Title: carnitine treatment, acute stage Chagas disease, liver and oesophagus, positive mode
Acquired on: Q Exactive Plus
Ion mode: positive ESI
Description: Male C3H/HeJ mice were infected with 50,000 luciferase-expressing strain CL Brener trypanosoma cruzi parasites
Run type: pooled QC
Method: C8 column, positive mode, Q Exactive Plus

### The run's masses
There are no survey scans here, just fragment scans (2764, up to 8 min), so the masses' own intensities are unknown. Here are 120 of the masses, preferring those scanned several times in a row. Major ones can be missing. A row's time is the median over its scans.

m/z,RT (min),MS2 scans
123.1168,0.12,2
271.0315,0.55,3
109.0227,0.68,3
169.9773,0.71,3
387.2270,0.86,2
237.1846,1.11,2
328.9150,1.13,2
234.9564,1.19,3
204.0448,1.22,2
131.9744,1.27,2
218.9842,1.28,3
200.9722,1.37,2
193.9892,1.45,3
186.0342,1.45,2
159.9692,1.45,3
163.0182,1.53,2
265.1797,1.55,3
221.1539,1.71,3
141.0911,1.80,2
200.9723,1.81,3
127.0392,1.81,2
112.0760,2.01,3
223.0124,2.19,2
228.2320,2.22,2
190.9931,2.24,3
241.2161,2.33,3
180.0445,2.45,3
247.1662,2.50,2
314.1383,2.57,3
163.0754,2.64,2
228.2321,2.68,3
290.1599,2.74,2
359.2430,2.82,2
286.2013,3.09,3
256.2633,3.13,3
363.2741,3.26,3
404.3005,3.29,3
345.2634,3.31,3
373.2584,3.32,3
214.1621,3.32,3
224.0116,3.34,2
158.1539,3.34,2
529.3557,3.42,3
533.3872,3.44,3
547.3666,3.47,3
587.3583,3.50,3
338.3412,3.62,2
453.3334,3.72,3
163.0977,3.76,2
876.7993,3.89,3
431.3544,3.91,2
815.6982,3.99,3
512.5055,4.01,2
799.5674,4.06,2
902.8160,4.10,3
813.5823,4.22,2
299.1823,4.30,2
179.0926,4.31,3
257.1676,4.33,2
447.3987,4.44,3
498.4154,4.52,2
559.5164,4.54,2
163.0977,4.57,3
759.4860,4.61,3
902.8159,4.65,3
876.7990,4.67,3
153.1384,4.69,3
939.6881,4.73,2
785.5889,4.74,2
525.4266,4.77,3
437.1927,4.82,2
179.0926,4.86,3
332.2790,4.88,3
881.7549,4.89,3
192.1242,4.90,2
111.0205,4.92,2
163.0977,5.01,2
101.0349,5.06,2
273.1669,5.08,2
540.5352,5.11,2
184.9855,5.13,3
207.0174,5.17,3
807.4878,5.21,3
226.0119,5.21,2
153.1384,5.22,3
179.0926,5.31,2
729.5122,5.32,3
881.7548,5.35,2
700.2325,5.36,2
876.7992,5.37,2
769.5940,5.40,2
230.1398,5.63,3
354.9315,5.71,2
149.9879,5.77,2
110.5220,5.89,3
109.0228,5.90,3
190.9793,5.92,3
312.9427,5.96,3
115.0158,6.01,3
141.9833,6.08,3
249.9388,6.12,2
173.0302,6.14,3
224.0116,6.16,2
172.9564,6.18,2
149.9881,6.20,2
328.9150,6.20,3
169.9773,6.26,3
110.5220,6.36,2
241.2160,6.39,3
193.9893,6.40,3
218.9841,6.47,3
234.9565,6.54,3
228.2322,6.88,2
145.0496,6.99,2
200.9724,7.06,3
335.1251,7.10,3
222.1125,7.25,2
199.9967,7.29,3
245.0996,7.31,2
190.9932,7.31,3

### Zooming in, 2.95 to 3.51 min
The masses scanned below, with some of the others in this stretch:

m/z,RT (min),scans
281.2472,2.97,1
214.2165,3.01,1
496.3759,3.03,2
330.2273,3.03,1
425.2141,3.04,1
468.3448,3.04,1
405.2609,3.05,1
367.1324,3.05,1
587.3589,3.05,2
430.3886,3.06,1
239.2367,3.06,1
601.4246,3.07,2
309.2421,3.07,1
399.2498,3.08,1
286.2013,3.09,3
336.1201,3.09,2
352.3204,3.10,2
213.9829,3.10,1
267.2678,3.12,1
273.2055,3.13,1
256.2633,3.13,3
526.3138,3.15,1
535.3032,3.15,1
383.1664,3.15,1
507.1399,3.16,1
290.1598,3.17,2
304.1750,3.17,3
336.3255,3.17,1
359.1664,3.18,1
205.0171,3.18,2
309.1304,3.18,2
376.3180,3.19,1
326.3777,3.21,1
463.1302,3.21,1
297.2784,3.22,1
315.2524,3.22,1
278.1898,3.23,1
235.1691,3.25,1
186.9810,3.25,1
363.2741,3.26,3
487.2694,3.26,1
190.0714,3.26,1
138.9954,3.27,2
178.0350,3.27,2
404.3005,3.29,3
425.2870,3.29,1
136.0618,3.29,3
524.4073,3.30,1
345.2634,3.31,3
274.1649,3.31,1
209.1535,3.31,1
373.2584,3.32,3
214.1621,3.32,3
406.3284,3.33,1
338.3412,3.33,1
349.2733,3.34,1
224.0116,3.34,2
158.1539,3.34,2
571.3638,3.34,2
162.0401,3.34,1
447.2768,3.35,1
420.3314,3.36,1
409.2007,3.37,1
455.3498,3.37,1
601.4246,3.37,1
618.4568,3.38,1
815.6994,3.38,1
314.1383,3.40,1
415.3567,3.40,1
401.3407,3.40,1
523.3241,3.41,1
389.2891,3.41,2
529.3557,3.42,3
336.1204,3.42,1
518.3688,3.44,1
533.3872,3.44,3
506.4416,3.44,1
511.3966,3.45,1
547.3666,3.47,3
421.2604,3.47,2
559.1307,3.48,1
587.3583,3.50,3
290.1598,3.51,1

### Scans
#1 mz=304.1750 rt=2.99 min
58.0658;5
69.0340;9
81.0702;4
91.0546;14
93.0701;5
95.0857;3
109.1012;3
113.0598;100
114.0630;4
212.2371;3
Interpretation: Likely C=C(C)C(=O)OCCOCCOCCOC(=O)C(=C)C (C14H22O6, [M+NH4]+). Confidence 0.73.
Ranked candidates for C14H22O6 [M+NH4]+:
- C=C(C)C(=O)OCCOCCOCCOC(=O)C(=C)C 0.73
- other 0.27
Peak assignments:
- 113.0598: C6H9O2+ (piece *CCOC(=O)C(=C)C)
- 93.0701: C7H9+
- 91.0546: C7H7+
- 81.0702: C6H9+
- 69.0340: C4H5O+ (piece *C(=O)C(=C)C)

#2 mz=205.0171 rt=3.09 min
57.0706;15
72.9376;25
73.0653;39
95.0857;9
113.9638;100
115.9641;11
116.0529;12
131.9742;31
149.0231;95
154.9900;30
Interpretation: Likely iron adduct ion: FeC7H9N4+. Confidence 0.61.

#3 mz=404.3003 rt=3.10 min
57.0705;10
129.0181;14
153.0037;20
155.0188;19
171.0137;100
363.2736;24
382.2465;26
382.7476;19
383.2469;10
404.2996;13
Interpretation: Ion formula C21H42NO6+; adduct and structure open. A better scan would help confirm this. Much of the strong signal is not assigned to this ion.

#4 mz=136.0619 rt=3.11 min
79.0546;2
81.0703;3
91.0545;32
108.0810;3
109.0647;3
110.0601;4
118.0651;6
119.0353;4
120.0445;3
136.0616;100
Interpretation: Ion formula C5H6N5+; adduct and structure open.

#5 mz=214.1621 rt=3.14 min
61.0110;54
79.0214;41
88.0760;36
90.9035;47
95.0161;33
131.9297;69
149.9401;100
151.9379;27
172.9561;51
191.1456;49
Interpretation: Best ion formula, uncertain: C12H24NS+. The call may need more than this one scan. Much of the strong signal is not assigned to this ion.

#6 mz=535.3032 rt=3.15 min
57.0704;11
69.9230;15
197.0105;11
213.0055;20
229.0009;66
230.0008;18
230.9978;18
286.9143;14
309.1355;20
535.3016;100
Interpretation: Best ion formula, uncertain: C31H44NaO6+. Another ion of the same compound would help confirm this. Much of the strong signal is not assigned to this ion.

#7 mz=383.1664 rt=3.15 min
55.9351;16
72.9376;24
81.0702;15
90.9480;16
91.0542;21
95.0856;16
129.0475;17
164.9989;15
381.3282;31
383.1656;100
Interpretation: Best ion formula, uncertain: C17H28NaO8+. The call may need more than this one scan.

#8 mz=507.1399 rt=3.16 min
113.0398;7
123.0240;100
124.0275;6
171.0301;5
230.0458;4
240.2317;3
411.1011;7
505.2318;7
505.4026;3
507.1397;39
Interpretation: Likely O=C(c1ccc(F)cc1)c1ccc(Oc2ccc(Oc3ccc(C(=O)c4ccc(F)cc4)cc3)cc2)cc1 (C32H20F2O4, [M+H]+). Confidence 0.81.
Ranked candidates for C32H20F2O4 [M+H]+:
- O=C(c1ccc(F)cc1)c1ccc(Oc2ccc(Oc3ccc(C(=O)c4ccc(F)cc4)cc3)cc2)cc1 0.81
- other 0.19
Peak assignments:
- 507.1397: precursor
- 123.0240: C7H4FO+ (piece *C(=O)c1ccc(F)cc1)
- 113.0398: C6H6FO+

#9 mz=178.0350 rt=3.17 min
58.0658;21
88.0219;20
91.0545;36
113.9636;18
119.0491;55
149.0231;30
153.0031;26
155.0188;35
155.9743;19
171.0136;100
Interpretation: Unassigned.

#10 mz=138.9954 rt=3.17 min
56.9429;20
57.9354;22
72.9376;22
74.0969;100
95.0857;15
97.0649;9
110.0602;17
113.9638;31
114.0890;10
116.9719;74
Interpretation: Reads as inorganic or metal-containing ion. Confidence 0.80.

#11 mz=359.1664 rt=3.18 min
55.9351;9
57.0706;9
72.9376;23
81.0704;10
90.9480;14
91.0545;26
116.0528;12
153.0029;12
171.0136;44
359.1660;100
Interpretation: By mass alone: 91.0545 C7H7+, 81.0704 C6H9+, 57.0706 C4H9+.

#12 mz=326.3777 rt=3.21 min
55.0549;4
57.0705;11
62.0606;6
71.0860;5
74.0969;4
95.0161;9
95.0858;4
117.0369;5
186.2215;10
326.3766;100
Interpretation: Ion formula C22H48N+; adduct and structure open. Confidence 0.92.
Peak assignments:
- 326.3766: precursor
- 186.2215: C12H28N+
- 74.0969: C4H12N+
- 71.0860: C5H11+
- 57.0705: C4H9+
- 55.0549: C4H7+

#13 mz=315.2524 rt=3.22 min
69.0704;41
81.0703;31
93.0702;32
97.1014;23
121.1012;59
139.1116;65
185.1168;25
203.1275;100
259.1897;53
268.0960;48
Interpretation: Dibutyl sebacate, C18H34O4, [M+H]+, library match (level 2). SMILES CCCCOC(=O)CCCCCCCCC(=O)OCCCC Stereochemistry is not determined. Compound class: Lipids and lipid-like molecules / Fatty Acyls.
Peak assignments:
- 259.1897: C14H27O4+ (piece *OC(=O)CCCCCCCCC(=O)OCCCC)
- 203.1275: C10H19O4+
- 185.1168: C10H17O3+
- 139.1116: C9H15O+
- 121.1012: C9H13+
- 97.1014: C7H13+
- 93.0702: C7H9+
- 81.0703: C6H9+
- 69.0704: C5H9+

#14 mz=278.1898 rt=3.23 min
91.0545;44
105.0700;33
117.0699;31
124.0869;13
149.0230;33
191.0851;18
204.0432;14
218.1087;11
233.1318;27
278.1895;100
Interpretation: Ion formula C20H24N+; adduct and structure open. Confidence 1.00. Class: Dibenzocycloheptenes.
Peak assignments:
- 278.1895: precursor
- 233.1318: C18H17+ (loss of C2H7N)
- 218.1087: C17H14+•
- 191.0851: C15H11+ (loss of C5H13N)
- 117.0699: C9H9+
- 105.0700: C8H9+
- 91.0545: C7H7+

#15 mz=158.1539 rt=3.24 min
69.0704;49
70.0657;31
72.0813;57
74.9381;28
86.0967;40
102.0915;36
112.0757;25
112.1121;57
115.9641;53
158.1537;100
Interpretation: Ion C9H20NO+, likely [M+H]+ of C9H19NO; structure open. Confidence 0.94.
Peak assignments:
- 158.1537: precursor
- 112.1121: C7H14N+ (loss of C2H6O)
- 102.0915: C5H12NO+ (loss of C4H8)
- 86.0967: C5H12N+ (loss of C4H8O)
- 72.0813: C4H10N+ (loss of C5H10O)
- 70.0657: C4H8N+ (loss of C5H12O)
- 69.0704: C5H9+ (loss of C4H11NO)

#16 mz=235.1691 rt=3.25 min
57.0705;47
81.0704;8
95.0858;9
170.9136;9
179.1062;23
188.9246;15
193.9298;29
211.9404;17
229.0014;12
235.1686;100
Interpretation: Ion C15H23O2+, likely [M+H]+ of C15H22O2; structure open. Confidence 0.80.
Ranked candidates for C15H22O2 [M+H]+:
- 3,5-Ditert-butyl-4-hydroxybenzaldehyde, CC(C)(C)c1cc(C=O)cc(C(C)(C)C)c1O 0.16
- 3,5-Di-tert-butylsalicylaldehyde, CC(C)(C)c1cc(C=O)c(O)c(C(C)(C)C)c1 0.13
- 3,5-Di-tert-butylbenzoic acid, CC(C)(C)c1cc(C(=O)O)cc(C(C)(C)C)c1 0.06
- other 0.65
Peak assignments:
- 235.1686: precursor
- 179.1062: C11H15O2+ (loss of C4H8)
- 95.0858: C7H11+
- 81.0704: C6H9+
- 57.0705: C4H9+

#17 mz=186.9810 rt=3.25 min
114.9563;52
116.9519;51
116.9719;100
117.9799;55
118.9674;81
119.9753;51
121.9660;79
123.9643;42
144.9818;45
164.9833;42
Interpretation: Reads as inorganic or metal-containing ion. Confidence 0.65.

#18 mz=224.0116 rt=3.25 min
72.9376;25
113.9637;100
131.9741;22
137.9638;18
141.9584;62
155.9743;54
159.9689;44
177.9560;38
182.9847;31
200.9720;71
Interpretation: Reads as inorganic or metal-containing ion. Confidence 0.80.

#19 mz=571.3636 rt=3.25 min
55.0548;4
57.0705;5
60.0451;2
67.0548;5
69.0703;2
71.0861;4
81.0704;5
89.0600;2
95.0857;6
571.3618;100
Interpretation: By mass alone: 95.0857 C7H11+, 89.0600 C4H9O2+, 81.0704 C6H9+, 71.0861 C5H11+, 69.0703 C5H9+, 67.0548 C5H7+, 60.0451 C2H6NO+, 57.0705 C4H9+, 55.0548 C4H7+.

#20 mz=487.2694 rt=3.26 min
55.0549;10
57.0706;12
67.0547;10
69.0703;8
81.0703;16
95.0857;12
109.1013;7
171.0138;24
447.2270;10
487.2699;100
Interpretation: By mass alone: 109.1013 C8H13+, 95.0857 C7H11+, 81.0703 C6H9+, 69.0703 C5H9+, 67.0547 C5H7+, 57.0706 C4H9+, 55.0549 C4H7+.

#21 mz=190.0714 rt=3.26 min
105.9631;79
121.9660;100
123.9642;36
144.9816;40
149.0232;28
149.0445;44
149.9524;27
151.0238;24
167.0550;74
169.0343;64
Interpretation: Not annotated.

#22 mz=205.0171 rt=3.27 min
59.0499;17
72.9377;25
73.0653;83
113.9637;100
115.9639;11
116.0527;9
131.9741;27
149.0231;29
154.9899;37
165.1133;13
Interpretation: Likely iron adduct ion: FeC7H9N4+. Confidence 0.61.

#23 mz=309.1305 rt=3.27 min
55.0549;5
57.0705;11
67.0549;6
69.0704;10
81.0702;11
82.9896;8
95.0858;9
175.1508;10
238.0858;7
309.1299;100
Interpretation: Best ion formula, uncertain: C14H22NaO6+. Confidence 0.83.
Peak assignments:
- 309.1299: precursor
- 95.0858: C7H11+
- 81.0702: C6H9+
- 69.0704: C5H9+
- 67.0549: C5H7+
- 57.0705: C4H9+
- 55.0549: C4H7+

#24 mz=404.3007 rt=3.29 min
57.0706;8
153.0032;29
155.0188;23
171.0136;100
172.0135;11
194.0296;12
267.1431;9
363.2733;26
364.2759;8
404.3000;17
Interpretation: By mass alone: 57.0706 C4H9+.

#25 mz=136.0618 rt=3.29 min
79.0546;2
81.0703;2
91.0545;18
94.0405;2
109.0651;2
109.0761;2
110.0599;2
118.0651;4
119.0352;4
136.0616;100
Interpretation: Best ion formula, uncertain: C5H6N5+. A better scan would help confirm this.

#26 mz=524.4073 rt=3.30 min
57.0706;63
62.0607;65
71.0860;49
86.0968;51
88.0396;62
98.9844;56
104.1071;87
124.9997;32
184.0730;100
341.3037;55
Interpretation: Best ion formula, uncertain: C27H59NO6P+. Confidence 0.81.
Peak assignments:
- 341.3037: C21H41O3+
- 184.0730: C5H15NO4P+
- 124.9997: C2H6O4P+
- 104.1071: C5H14NO+
- 98.9844: H4O4P+
- 88.0396: C3H6NO2+
- 86.0968: C5H12N+
- 71.0860: C5H11+
- 62.0607: C2H8NO+
- 57.0706: C4H9+

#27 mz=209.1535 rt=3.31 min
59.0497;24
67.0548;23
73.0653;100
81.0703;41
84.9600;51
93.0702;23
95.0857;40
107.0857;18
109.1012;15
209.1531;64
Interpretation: Ion C13H21O2+, likely [M+H]+ of C13H20O2; structure open. Confidence 0.84.
Peak assignments:
- 209.1531: precursor
- 109.1012: C8H13+
- 107.0857: C8H11+
- 95.0857: C7H11+
- 93.0702: C7H9+
- 81.0703: C6H9+
- 73.0653: C4H9O+
- 67.0548: C5H7+
- 59.0497: C3H7O+

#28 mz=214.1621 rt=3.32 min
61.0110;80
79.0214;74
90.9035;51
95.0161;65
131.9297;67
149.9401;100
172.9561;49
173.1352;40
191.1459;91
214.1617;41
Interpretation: Best ion formula, uncertain: C12H24NS+. The call may need more than this one scan. Much of the strong signal is not assigned to this ion.

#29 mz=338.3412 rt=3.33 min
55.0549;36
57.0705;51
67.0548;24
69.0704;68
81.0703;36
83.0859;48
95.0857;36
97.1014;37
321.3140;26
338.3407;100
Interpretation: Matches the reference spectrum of FA 22:1 amide: C22H43NO, ion [M+H]+.
Peak assignments:
- 338.3407: precursor
- 321.3140: C22H41O+ (loss of NH3)
- 97.1014: C7H13+
- 95.0857: C7H11+
- 83.0859: C6H11+
- 81.0703: C6H9+
- 69.0704: C5H9+
- 67.0548: C5H7+
- 57.0705: C4H9+
- 55.0549: C4H7+

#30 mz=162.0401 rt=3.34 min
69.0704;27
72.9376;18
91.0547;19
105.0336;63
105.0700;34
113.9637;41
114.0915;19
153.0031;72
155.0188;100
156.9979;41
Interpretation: No confident match or formula.

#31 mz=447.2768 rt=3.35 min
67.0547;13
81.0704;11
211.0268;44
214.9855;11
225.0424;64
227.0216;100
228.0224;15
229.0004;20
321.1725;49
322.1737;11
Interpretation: By mass alone: 81.0704 C6H9+, 67.0547 C5H7+.

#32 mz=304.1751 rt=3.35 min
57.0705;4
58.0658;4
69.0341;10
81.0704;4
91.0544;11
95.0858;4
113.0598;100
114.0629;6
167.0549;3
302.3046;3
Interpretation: Likely C=C(C)C(=O)OCCOCCOCCOC(=O)C(=C)C (C14H22O6, [M+NH4]+). Confidence 0.74.
Ranked candidates for C14H22O6 [M+NH4]+:
- C=C(C)C(=O)OCCOCCOCCOC(=O)C(=C)C 0.74
- other 0.26
Peak assignments:
- 113.0598: C6H9O2+ (piece *CCOC(=O)C(=C)C)
- 95.0858: C7H11+
- 91.0544: C7H7+
- 81.0704: C6H9+
- 69.0341: C4H5O+ (piece *C(=O)C(=C)C)

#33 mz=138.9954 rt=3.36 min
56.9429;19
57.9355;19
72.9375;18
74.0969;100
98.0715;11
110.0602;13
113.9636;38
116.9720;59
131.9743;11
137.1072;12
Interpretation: Not annotated.

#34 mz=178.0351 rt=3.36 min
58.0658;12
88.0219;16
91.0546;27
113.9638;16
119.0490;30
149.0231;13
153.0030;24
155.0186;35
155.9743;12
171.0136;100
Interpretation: Not annotated.

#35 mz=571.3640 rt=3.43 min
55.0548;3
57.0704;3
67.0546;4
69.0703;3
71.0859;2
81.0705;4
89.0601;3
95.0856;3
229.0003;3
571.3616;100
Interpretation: By mass alone: 95.0856 C7H11+, 89.0601 C4H9O2+, 81.0705 C6H9+, 71.0859 C5H11+, 69.0703 C5H9+, 67.0546 C5H7+, 57.0704 C4H9+, 55.0548 C4H7+.

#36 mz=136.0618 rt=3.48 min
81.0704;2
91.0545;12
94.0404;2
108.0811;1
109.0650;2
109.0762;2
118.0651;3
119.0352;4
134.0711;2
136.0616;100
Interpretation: Best ion formula, uncertain: C5H6N5+.

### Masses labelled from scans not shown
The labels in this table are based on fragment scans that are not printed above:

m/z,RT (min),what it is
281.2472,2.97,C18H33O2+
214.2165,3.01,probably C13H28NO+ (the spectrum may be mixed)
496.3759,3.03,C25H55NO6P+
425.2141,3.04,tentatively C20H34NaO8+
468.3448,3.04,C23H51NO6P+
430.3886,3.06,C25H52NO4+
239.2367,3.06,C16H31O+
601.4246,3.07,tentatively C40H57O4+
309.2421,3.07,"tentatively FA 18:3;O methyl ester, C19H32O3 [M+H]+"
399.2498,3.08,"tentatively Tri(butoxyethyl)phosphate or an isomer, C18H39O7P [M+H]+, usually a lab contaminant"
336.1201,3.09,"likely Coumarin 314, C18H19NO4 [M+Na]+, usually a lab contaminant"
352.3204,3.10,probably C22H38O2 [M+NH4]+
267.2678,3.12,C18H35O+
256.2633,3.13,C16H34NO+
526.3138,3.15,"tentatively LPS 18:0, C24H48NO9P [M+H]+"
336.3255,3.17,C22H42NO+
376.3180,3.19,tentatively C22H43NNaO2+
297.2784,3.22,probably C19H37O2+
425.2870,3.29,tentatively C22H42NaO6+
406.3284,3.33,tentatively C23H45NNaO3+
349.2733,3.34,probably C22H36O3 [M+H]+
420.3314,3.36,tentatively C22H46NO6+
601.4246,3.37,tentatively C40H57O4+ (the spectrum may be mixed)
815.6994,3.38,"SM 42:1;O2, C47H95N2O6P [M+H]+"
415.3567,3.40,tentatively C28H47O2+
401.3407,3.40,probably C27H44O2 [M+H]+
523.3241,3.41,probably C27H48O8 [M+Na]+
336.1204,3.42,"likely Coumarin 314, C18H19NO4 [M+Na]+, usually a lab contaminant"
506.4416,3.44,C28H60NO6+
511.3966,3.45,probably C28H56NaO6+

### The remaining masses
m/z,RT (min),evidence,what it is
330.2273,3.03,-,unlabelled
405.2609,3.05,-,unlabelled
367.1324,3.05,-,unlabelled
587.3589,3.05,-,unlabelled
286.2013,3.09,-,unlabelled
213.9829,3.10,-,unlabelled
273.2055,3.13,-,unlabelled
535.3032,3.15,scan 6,tentatively C31H44NaO6+ (the spectrum may be mixed)
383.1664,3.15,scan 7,tentatively C17H28NaO8+
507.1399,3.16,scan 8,"likely O=C(c1ccc(F)cc1)c1ccc(Oc2ccc(Oc3ccc(C(=O)c4ccc(F)cc4)cc3)cc2)cc1, C32H20F2O4 [M+H]+, usually a lab contaminant"
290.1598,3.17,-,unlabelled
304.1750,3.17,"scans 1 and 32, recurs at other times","likely C=C(C)C(=O)OCCOCCOCCOC(=O)C(=C)C, C14H22O6 [M+NH4]+, usually a lab contaminant (perhaps background, or a peak's tail)"
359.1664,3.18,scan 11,unlabelled
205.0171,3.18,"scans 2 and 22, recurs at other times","probably an iron adduct ion (perhaps background, or a peak's tail)"
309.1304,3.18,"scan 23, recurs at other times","tentatively C14H22NaO6+ (perhaps background, or a peak's tail)"
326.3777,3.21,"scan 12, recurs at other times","C22H48N+ (perhaps background, or a peak's tail)"
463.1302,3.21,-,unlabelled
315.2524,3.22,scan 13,"putatively Dibutyl sebacate, C18H34O4 [M+H]+, usually a lab contaminant"
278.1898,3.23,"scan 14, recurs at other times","C20H24N+ (perhaps background, or a peak's tail)"
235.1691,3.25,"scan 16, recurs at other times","probably C15H22O2 [M+H]+ (perhaps background, or a peak's tail)"
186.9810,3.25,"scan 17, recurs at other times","probably an inorganic or metal-containing ion (perhaps background, or a peak's tail)"
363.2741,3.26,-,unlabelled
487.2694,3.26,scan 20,unlabelled
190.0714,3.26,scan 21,unlabelled
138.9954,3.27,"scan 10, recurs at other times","probably an inorganic or metal-containing ion (perhaps background, or a peak's tail)"
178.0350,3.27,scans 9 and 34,unlabelled
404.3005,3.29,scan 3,probably C21H42NO6+ (the spectrum may be mixed)
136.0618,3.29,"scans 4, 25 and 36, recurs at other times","probably C5H6N5+ (perhaps background, or a peak's tail)"
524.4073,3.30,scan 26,tentatively C27H59NO6P+
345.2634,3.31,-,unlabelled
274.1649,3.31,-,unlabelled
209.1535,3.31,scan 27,probably C13H20O2 [M+H]+
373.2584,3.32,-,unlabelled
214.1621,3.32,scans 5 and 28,tentatively C12H24NS+ (the spectrum may be mixed)
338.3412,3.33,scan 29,"putatively FA 22:1 amide, C22H43NO [M+H]+, usually a lab contaminant"
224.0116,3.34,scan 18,probably an inorganic or metal-containing ion
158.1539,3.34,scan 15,probably C9H19NO [M+H]+
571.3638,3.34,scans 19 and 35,unlabelled
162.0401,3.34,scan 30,unlabelled
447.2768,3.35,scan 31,unlabelled
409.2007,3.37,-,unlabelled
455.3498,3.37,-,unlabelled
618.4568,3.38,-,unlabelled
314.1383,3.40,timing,"probably [M+H]+ of the molecule that gives 336.1204 (likely Coumarin 314), usually a lab contaminant"
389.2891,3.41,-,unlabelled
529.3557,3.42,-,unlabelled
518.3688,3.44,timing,probably [M+NH4]+ of the molecule that gives 523.3241 (C27H48O8)
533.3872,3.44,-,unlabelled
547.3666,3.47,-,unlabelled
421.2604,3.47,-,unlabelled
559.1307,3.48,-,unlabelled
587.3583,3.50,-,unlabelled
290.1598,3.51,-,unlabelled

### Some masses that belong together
- At 3.41 min, 2 masses probably come from one molecule, C27H48O8: 523.3241 [M+Na]+ and 518.3688 [M+NH4]+.
- At 3.42 min, 2 masses probably come from one molecule, likely Coumarin 314 (C18H19NO4), usually a lab contaminant: 336.1204 [M+Na]+ and 314.1383 [M+H]+.